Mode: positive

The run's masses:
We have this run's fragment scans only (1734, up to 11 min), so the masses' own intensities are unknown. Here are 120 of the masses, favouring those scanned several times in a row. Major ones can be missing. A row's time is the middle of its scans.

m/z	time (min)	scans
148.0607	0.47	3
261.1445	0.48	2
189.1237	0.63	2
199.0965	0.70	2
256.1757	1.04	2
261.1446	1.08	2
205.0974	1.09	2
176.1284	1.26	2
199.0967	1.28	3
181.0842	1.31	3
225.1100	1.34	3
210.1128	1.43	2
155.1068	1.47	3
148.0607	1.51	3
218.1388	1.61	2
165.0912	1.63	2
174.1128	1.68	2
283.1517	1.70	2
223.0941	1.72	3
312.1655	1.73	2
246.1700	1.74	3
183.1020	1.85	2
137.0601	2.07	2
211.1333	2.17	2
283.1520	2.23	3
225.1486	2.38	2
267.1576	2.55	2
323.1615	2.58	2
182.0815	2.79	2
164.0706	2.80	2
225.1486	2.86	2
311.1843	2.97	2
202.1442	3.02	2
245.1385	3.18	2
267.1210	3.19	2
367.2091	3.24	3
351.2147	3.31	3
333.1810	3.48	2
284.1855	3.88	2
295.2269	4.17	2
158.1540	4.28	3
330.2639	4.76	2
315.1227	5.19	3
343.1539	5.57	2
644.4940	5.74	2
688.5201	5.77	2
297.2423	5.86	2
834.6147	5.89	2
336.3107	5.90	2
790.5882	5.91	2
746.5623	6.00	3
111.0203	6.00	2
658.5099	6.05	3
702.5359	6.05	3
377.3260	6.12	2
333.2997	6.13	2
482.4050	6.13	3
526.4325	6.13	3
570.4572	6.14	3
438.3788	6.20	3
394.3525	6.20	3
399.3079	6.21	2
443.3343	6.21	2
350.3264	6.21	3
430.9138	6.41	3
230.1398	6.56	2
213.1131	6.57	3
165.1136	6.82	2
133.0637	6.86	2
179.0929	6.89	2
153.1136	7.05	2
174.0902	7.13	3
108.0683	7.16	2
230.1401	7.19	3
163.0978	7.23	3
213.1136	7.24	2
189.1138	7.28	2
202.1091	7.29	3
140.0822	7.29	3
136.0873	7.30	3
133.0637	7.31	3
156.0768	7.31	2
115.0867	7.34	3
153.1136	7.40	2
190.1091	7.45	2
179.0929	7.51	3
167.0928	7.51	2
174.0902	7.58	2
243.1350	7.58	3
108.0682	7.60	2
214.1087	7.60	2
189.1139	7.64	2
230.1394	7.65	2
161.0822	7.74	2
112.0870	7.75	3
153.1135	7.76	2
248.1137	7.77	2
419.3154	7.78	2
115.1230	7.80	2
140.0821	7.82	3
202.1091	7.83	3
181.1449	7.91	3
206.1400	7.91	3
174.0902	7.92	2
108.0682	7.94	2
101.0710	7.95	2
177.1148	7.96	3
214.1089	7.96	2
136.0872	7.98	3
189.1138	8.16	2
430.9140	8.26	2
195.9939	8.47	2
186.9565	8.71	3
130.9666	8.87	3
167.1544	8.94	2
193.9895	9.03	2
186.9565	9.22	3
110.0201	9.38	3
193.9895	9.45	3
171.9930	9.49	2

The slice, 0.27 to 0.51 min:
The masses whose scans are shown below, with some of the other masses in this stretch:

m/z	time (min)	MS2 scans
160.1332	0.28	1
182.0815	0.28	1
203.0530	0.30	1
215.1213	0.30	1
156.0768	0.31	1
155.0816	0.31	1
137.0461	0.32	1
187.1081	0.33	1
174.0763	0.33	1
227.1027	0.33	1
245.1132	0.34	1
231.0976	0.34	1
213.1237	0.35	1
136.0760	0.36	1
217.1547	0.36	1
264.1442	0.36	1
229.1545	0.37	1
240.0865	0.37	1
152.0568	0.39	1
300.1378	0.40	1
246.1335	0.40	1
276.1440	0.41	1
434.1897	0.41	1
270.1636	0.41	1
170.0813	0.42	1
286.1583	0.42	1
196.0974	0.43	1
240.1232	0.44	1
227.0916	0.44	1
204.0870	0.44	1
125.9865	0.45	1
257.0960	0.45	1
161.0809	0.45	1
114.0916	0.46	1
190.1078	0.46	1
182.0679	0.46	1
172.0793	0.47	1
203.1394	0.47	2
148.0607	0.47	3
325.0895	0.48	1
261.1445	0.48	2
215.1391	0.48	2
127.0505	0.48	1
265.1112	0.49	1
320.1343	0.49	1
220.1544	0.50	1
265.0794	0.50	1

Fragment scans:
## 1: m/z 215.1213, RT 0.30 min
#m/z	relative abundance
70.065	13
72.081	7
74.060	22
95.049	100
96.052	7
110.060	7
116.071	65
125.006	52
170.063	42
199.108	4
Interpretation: Likely formula C10H18N2OS ([M+H]+, ion C10H19N2OS+).
Ranked candidates for C10H18N2OS [M+H]+:
  CN(C)Cc1ccc(CSCCN)o1: 0.49
  not listed: 0.51
Assigned peaks:
  170.063 = C8H12NOS+
  110.060 = C6H8NO+
  95.049 = C6H7O+
  74.060 = C3H8NO+
  72.081 = C4H10N+
  70.065 = C4H8N+

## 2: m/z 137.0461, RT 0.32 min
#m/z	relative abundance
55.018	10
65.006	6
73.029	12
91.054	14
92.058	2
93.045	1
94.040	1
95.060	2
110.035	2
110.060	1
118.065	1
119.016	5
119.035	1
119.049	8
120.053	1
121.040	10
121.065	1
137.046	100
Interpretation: The ion is C5H5N4O+.

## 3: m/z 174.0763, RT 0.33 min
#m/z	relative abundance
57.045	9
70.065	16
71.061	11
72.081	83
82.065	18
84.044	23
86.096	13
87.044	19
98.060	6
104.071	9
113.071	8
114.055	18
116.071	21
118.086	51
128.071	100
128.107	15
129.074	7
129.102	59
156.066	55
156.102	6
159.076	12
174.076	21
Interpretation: Likely formula C7H11NO4 ([M+H]+, ion C7H12NO4+).
Assigned peaks:
  174.076 = C7H12NO4+ (precursor)
  156.066 = C7H10NO3+
  128.071 = C6H10NO2+
  118.086 = C5H12NO2+
  116.071 = C5H10NO2+
  114.055 = C5H8NO2+
  104.071 = C4H10NO2+
  98.060 = C5H8NO+
  87.044 = C4H7O2+
  86.096 = C5H12N+
  84.044 = C4H6NO+
  82.065 = C5H8N+
  72.081 = C4H10N+
  70.065 = C4H8N+

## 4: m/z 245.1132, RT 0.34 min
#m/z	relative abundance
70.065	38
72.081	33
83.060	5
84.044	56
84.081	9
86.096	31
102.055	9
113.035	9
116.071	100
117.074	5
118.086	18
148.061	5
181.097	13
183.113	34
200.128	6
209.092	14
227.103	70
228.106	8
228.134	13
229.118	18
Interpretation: The ion is C10H17N2O5+. Likely class: Carboxylic acids and derivatives.
Assigned peaks:
  227.103 = C10H15N2O4+
  209.092 = C10H13N2O3+
  183.113 = C9H15N2O2+
  181.097 = C9H13N2O2+
  148.061 = C5H10NO4+
  118.086 = C5H12NO2+
  116.071 = C5H10NO2+
  113.035 = C4H5N2O2+
  102.055 = C4H8NO2+
  86.096 = C5H12N+
  84.081 = C5H10N+
  84.044 = C4H6NO+
  83.060 = C4H7N2+
  72.081 = C4H10N+
  70.065 = C4H8N+

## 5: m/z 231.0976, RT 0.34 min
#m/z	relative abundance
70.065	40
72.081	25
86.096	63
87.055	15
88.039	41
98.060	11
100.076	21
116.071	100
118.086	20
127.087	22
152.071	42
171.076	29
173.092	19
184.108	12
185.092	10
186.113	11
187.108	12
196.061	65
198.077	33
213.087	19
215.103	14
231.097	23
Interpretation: Tentatively Aspartyl-proline, NC(CC(=O)O)C(=O)N1CCCC1C(=O)O or a related isomer (C9H14N2O5, [M+H]+). Likely class: Carboxylic acids and derivatives.
Assigned peaks:
  231.097 = C9H15N2O5+ (precursor)
  213.087 = C9H13N2O4+
  196.061 = C9H10NO4+
  187.108 = C8H15N2O3+
  185.092 = C8H13N2O3+
  173.092 = C7H13N2O3+
  171.076 = C7H11N2O3+
  152.071 = C8H10NO2+
  127.087 = C6H11N2O+
  118.086 = C5H12NO2+
  116.071 = C5H10NO2+
  100.076 = C5H10NO+
  98.060 = C5H8NO+
  88.039 = C3H6NO2+
  87.055 = C3H7N2O+
  86.096 = C5H12N+
  72.081 = C4H10N+
  70.065 = C4H8N+

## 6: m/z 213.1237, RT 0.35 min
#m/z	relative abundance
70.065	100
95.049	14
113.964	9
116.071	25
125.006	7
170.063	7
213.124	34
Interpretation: Likely Pro-Pro, O=C(O)C1CCCN1C(=O)C1CCCN1 or a close isomer (C10H16N2O3, [M+H]+). Likely class: Carboxylic acids and derivatives.
Assigned peaks:
  213.124 = C10H17N2O3+ (precursor)
  116.071 = C5H10NO2+
  95.049 = C6H7O+
  70.065 = C4H8N+

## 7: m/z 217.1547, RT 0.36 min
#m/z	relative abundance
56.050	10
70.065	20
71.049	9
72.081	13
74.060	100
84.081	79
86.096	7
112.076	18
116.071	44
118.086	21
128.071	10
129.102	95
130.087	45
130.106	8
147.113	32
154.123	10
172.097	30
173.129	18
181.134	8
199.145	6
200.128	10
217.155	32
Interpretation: Likely formula C10H20N2O3 ([M+H]+, ion C10H21N2O3+). Likely class: Carboxylic acids and derivatives.
Assigned peaks:
  217.155 = C10H21N2O3+ (precursor)
  200.128 = C10H18NO3+
  199.145 = C10H19N2O2+
  181.134 = C10H17N2O+
  173.129 = C8H17N2O2+
  172.097 = C8H14NO3+
  154.123 = C9H16NO+
  147.113 = C6H15N2O2+
  130.087 = C6H12NO2+
  129.102 = C6H13N2O+
  128.071 = C6H10NO2+
  118.086 = C5H12NO2+
  116.071 = C5H10NO2+
  112.076 = C6H10NO+
  86.096 = C5H12N+
  84.081 = C5H10N+
  74.060 = C3H8NO+
  72.081 = C4H10N+
  71.049 = C4H7O+
  70.065 = C4H8N+
  56.050 = C3H6N+

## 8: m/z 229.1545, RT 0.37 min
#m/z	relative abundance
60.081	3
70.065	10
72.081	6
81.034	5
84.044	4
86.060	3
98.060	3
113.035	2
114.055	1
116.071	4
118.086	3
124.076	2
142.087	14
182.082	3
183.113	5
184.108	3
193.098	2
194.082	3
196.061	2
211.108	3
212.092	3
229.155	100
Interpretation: Tentative composition C11H21N2O3+.
Assigned peaks:
  229.155 = C11H21N2O3+ (precursor)
  183.113 = C9H15N2O2+
  142.087 = C7H12NO2+
  124.076 = C7H10NO+
  118.086 = C5H12NO2+
  116.071 = C5H10NO2+
  114.055 = C5H8NO2+
  113.035 = C4H5N2O2+
  98.060 = C5H8NO+
  86.060 = C4H8NO+
  84.044 = C4H6NO+
  81.034 = C5H5O+
  72.081 = C4H10N+
  70.065 = C4H8N+
  60.081 = C3H10N+

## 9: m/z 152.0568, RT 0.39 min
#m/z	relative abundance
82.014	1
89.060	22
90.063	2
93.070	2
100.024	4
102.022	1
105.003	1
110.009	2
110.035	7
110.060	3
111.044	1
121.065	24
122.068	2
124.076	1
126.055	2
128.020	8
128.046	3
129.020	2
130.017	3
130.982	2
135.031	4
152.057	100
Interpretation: The ion is C5H6N5O+.

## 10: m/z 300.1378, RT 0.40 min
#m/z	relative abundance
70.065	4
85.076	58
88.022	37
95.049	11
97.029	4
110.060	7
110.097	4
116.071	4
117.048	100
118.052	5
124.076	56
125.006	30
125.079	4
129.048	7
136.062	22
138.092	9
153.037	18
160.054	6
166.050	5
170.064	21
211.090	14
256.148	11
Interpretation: Likely formula C13H21N3O3S ([M+H]+, ion C13H22N3O3S+).
Assigned peaks:
  256.148 = C12H22N3OS+
  211.090 = C10H15N2OS+
  170.064 = C8H12NOS+
  166.050 = C8H8NO3+
  160.054 = C5H10N3OS+
  153.037 = C8H9OS+
  138.092 = C8H12NO+
  129.048 = C5H9N2S+
  125.006 = C6H5OS+
  124.076 = C7H10NO+
  117.048 = C4H9N2S+
  116.071 = C5H10NO2+
  110.097 = C7H12N+
  110.060 = C6H8NO+
  97.029 = C5H5O2+
  95.049 = C6H7O+
  88.022 = C3H6NS+
  85.076 = C4H9N2+
  70.065 = C4H8N+

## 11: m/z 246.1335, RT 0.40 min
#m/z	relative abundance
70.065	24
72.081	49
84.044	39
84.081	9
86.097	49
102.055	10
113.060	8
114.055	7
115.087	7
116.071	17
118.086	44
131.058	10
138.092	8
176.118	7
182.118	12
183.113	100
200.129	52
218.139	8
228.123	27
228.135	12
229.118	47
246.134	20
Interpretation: The ion is C11H20NO5+. Likely class: Carboxylic acids and derivatives.
Assigned peaks:
  246.134 = C11H20NO5+ (precursor)
  228.123 = C11H18NO4+
  218.139 = C10H20NO4+
  200.129 = C10H18NO3+
  182.118 = C10H16NO2+
  138.092 = C8H12NO+
  118.086 = C5H12NO2+
  116.071 = C5H10NO2+
  114.055 = C5H8NO2+
  113.060 = C6H9O2+
  102.055 = C4H8NO2+
  86.097 = C5H12N+
  84.081 = C5H10N+
  84.044 = C4H6NO+
  72.081 = C4H10N+
  70.065 = C4H8N+

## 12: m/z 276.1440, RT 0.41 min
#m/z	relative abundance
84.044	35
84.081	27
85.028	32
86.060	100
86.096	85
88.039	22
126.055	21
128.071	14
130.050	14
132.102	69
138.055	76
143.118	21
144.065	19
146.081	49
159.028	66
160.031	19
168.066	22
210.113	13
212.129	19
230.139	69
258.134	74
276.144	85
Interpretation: The ion is C12H22NO6+. This scan alone may not settle the call.
Assigned peaks:
  276.144 = C12H22NO6+ (precursor)
  258.134 = C12H20NO5+
  230.139 = C11H20NO4+
  212.129 = C11H18NO3+
  210.113 = C11H16NO3+
  146.081 = C6H12NO3+
  144.065 = C6H10NO3+
  138.055 = C7H8NO2+
  132.102 = C6H14NO2+
  130.050 = C5H8NO3+
  128.071 = C6H10NO2+
  126.055 = C6H8NO2+
  88.039 = C3H6NO2+
  86.096 = C5H12N+
  86.060 = C4H8NO+
  85.028 = C4H5O2+
  84.081 = C5H10N+
  84.044 = C4H6NO+

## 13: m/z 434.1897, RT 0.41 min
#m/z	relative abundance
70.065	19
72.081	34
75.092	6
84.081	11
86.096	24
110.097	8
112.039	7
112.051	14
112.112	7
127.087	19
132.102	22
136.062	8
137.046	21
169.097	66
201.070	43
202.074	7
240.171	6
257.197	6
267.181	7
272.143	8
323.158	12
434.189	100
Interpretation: Likely formula C17H31N5O4S2 ([M+H]+, ion C17H32N5O4S2+). This scan alone may not settle the call.
Assigned peaks:
  434.189 = C17H32N5O4S2+ (precursor)
  272.143 = C12H22N3O2S+
  267.181 = C13H23N4O2+
  257.197 = C12H25N4O2+
  240.171 = C12H22N3O2+
  169.097 = C8H13N2O2+
  136.062 = C5H6N5+
  132.102 = C6H14NO2+
  127.087 = C6H11N2O+
  112.112 = C7H14N+
  112.051 = C4H6N3O+
  112.039 = C5H6NO2+
  110.097 = C7H12N+
  86.096 = C5H12N+
  84.081 = C5H10N+
  75.092 = C3H11N2+
  72.081 = C4H10N+
  70.065 = C4H8N+

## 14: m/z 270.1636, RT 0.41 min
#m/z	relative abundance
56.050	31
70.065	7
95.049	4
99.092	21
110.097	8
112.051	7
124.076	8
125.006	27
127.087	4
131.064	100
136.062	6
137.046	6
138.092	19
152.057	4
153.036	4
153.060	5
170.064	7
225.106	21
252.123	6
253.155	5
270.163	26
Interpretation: [M+H]+ of C13H23N3OS; best candidate, uncertain: C=C(NC)NCCSCc1ccc(CN(C)C)o1. Likely class: Organonitrogen compounds.
Ranked candidates for C13H23N3OS [M+H]+:
  C=C(NC)NCCSCc1ccc(CN(C)C)o1: 0.52
  not listed: 0.48
Assigned peaks:
  270.163 = C13H24N3OS+ (precursor)
  225.106 = C11H17N2OS+
  170.064 = C8H12NOS+
  153.036 = C8H9OS+
  138.092 = C8H12NO+
  131.064 = C5H11N2S+
  127.087 = C6H11N2O+
  125.006 = C6H5OS+
  124.076 = C7H10NO+
  112.051 = C4H6N3O+
  110.097 = C7H12N+
  99.092 = C5H11N2+
  95.049 = C6H7O+
  70.065 = C4H8N+
  56.050 = C3H6N+

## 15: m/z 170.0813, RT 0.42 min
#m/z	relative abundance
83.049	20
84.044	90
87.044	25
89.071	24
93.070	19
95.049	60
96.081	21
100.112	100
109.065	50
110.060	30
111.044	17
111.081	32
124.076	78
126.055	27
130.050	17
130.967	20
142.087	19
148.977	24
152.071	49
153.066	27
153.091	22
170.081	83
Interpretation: The ion is C8H12NO3+.
Assigned peaks:
  170.081 = C8H12NO3+ (precursor)
  152.071 = C8H10NO2+
  142.087 = C7H12NO2+
  130.050 = C5H8NO3+
  126.055 = C6H8NO2+
  124.076 = C7H10NO+
  111.081 = C7H11O+
  111.044 = C6H7O2+
  110.060 = C6H8NO+
  109.065 = C7H9O+
  96.081 = C6H10N+
  95.049 = C6H7O+
  93.070 = C7H9+
  87.044 = C4H7O2+
  84.044 = C4H6NO+
  83.049 = C5H7O+

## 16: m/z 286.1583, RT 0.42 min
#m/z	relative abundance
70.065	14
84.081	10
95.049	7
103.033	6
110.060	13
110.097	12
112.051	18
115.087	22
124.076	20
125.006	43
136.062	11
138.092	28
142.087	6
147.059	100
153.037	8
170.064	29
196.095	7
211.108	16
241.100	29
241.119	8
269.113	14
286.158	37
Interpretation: Likely formula C13H23N3O2S ([M+H]+, ion C13H24N3O2S+).
Ranked candidates for C13H23N3O2S [M+H]+:
  CNC(C=O)NCCSCc1ccc(CN(C)C)o1: 0.08
  CN(C)Cc1ccc(CSCCNC(=O)N(C)C)o1 (in silico): 0.06
  not listed: 0.86
Assigned peaks:
  286.158 = C13H24N3O2S+ (precursor)
  241.100 = C11H17N2O2S+
  170.064 = C8H12NOS+
  153.037 = C8H9OS+
  147.059 = C5H11N2OS+
  142.087 = C7H12NO2+
  138.092 = C8H12NO+
  136.062 = C7H8N2O+•
  125.006 = C6H5OS+
  124.076 = C7H10NO+
  115.087 = C5H11N2O+
  112.051 = C4H6N3O+
  110.097 = C7H12N+
  110.060 = C6H8NO+
  103.033 = C3H7N2S+
  95.049 = C6H7O+
  84.081 = C5H10N+
  70.065 = C4H8N+

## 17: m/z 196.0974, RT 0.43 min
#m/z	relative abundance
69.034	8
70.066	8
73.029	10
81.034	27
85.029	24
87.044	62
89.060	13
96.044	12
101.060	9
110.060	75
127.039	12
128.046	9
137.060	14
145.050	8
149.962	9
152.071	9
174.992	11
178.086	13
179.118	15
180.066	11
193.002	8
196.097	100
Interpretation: Losses from the precursor: H2O to 178.086. Ranked ion formulas (unconfirmed): C10H14NO3+ 0.80. The first would be C10H13NO3 as [M+H]+. If C10H14NO3+: assigned ions: 180.066 C9H10NO3+, 178.086 C10H12NO2+, 152.071 C8H10NO2+, 137.060 C8H9O2+, 127.039 C6H7O3+, 110.060 C6H8NO+, 101.060 C5H9O2+, 96.044 C5H6NO+, 89.060 C4H9O2+, 87.044 C4H7O2+, 85.029 C4H5O2+, 81.034 C5H5O+, 73.029 C3H5O2+, 70.066 C4H8N+, 69.034 C4H5O+. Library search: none.

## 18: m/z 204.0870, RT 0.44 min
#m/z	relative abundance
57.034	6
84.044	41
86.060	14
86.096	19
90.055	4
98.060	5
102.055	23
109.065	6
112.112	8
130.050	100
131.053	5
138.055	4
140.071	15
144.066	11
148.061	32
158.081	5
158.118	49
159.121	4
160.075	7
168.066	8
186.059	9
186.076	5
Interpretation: Tentatively 2-(propanoylamino)pentanedioic acid, CCC(=O)NC(CCC(=O)O)C(=O)O or a related isomer (C8H13NO5, [M+H]+). Likely class: Carboxylic acids and derivatives.
Ranked candidates for C8H13NO5 [M+H]+:
  2-(propanoylamino)pentanedioic acid, CCC(=O)NC(CCC(=O)O)C(=O)O: 0.42
  not listed: 0.58
Assigned peaks:
  186.076 = C8H12NO4+
  168.066 = C8H10NO3+
  158.081 = C7H12NO3+
  148.061 = C5H10NO4+
  144.066 = C6H10NO3+
  140.071 = C7H10NO2+
  138.055 = C7H8NO2+
  130.050 = C5H8NO3+
  109.065 = C7H9O+
  102.055 = C4H8NO2+
  98.060 = C5H8NO+
  90.055 = C3H8NO2+
  86.096 = C5H12N+
  86.060 = C4H8NO+
  84.044 = C4H6NO+
  57.034 = C3H5O+

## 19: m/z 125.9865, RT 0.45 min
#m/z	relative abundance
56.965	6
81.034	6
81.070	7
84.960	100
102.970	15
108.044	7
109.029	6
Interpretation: Reads as calcium adduct ion (CaC3H4NO2+).

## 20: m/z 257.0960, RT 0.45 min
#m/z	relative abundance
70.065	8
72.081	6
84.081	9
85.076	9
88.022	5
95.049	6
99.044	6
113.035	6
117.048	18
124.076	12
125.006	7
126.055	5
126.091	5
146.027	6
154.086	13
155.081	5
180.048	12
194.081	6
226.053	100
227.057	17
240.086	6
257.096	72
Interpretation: Losses from the precursor: CH5N to 226.053. Fragments with one fitting formula: 155.081 C7H11N2O2+, 154.086 C8H12NO2+, 126.091 C7H12NO+, 124.076 C7H10NO+, 113.035 C4H5N2O2+, 99.044 C5H7O2+, 95.049 C6H7O+, 85.076 C4H9N2+, 84.081 C5H10N+, 72.081 C4H10N+, 70.065 C4H8N+. Ranked ion formulas (unconfirmed): C11H17N2O3S+ 0.25. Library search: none.

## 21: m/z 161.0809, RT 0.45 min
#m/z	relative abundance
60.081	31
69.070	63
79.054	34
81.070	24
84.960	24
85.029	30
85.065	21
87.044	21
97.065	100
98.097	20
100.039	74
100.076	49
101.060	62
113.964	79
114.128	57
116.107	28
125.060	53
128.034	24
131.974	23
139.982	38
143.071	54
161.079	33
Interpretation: Likely formula C7H12O4 ([M+H]+, ion C7H13O4+).

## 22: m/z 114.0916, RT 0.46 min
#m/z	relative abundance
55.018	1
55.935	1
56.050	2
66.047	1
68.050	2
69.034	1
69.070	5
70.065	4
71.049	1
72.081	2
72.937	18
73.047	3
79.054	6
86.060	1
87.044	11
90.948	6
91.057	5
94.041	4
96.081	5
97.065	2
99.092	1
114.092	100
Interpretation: Likely formula C6H11NO ([M+H]+, ion C6H12NO+).

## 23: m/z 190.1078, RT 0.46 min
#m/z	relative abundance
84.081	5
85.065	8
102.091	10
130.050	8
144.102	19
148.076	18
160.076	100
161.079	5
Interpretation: The ion is C8H16NO4+. Some main peaks are unassigned, so the spectrum may be mixed.

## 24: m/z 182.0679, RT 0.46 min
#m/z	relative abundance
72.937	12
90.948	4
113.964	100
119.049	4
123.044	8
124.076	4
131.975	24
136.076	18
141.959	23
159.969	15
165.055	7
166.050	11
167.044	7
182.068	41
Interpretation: Tentative composition C6H8N5O2+. The call may need more than this one scan. Some main peaks are unassigned, so the spectrum may be mixed.

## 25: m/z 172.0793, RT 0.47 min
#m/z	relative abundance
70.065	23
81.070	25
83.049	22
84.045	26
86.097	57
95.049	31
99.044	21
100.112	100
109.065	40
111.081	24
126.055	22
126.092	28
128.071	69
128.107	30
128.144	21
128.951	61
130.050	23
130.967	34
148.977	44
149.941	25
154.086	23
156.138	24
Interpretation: Fragments with one fitting formula: 126.092 C7H12NO+, 111.081 C7H11O+, 109.065 C7H9O+, 100.112 C6H14N+, 95.049 C6H7O+, 86.097 C5H12N+, 84.045 C4H6NO+, 83.049 C5H7O+, 81.070 C6H9+, 70.065 C4H8N+. Formula: undetermined. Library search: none.

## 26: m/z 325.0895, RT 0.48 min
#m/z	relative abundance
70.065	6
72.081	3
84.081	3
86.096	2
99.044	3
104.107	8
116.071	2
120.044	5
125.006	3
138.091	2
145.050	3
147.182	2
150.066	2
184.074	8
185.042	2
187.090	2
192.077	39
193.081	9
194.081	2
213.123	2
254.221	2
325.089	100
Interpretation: Fragments with one fitting formula: 145.050 C6H9O4+, 116.071 C5H10NO2+, 104.107 C5H14NO+, 99.044 C5H7O2+, 86.096 C5H12N+, 84.081 C5H10N+, 72.081 C4H10N+, 70.065 C4H8N+. Formula: undetermined. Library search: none.

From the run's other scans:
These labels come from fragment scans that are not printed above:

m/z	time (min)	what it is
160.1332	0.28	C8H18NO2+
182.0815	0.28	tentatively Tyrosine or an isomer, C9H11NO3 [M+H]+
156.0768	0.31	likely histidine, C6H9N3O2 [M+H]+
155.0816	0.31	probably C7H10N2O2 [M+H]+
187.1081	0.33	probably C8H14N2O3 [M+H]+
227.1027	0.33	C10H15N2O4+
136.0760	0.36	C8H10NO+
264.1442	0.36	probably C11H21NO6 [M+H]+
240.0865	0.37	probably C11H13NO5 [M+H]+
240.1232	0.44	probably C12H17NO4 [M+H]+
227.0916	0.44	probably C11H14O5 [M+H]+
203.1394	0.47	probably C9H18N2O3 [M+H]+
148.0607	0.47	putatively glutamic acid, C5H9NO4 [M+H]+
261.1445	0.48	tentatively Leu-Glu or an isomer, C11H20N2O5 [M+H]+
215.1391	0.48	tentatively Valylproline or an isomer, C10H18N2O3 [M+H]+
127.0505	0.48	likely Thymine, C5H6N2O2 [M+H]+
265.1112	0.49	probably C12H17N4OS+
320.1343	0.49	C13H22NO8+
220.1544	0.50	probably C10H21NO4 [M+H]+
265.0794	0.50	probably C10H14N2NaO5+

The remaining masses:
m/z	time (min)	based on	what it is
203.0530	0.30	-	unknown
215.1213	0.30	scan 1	probably C10H18N2OS [M+H]+
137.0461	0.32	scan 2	probably C5H5N4O+
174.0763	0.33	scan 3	probably C7H11NO4 [M+H]+
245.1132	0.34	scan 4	C10H17N2O5+
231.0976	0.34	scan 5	tentatively Aspartyl-proline or an isomer, C9H14N2O5 [M+H]+
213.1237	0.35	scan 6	likely Pro-Pro or an isomer, C10H16N2O3 [M+H]+
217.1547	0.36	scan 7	probably C10H20N2O3 [M+H]+
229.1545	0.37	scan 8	tentatively C11H21N2O3+
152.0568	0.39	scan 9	probably C5H6N5O+
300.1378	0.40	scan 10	probably C13H21N3O3S [M+H]+
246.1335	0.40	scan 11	C11H20NO5+
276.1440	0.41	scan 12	probably C12H22NO6+
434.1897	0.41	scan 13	probably C17H31N5O4S2 [M+H]+
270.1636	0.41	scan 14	tentatively C=C(NC)NCCSCc1ccc(CN(C)C)o1, C13H23N3OS [M+H]+
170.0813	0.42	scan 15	C8H12NO3+
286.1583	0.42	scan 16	probably C13H23N3O2S [M+H]+
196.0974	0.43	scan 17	unknown
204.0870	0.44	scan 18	tentatively 2-(propanoylamino)pentanedioic acid or an isomer, C8H13NO5 [M+H]+
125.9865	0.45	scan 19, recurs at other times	probably a calcium adduct ion (perhaps background, or a peak's tail)
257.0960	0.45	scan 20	unknown
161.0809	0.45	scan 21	probably C7H12O4 [M+H]+
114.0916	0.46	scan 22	probably C6H11NO [M+H]+
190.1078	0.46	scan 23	probably C8H16NO4+ (the spectrum may be mixed)
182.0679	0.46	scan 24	tentatively C6H8N5O2+ (the spectrum may be mixed)
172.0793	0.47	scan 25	unknown
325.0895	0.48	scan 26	unknown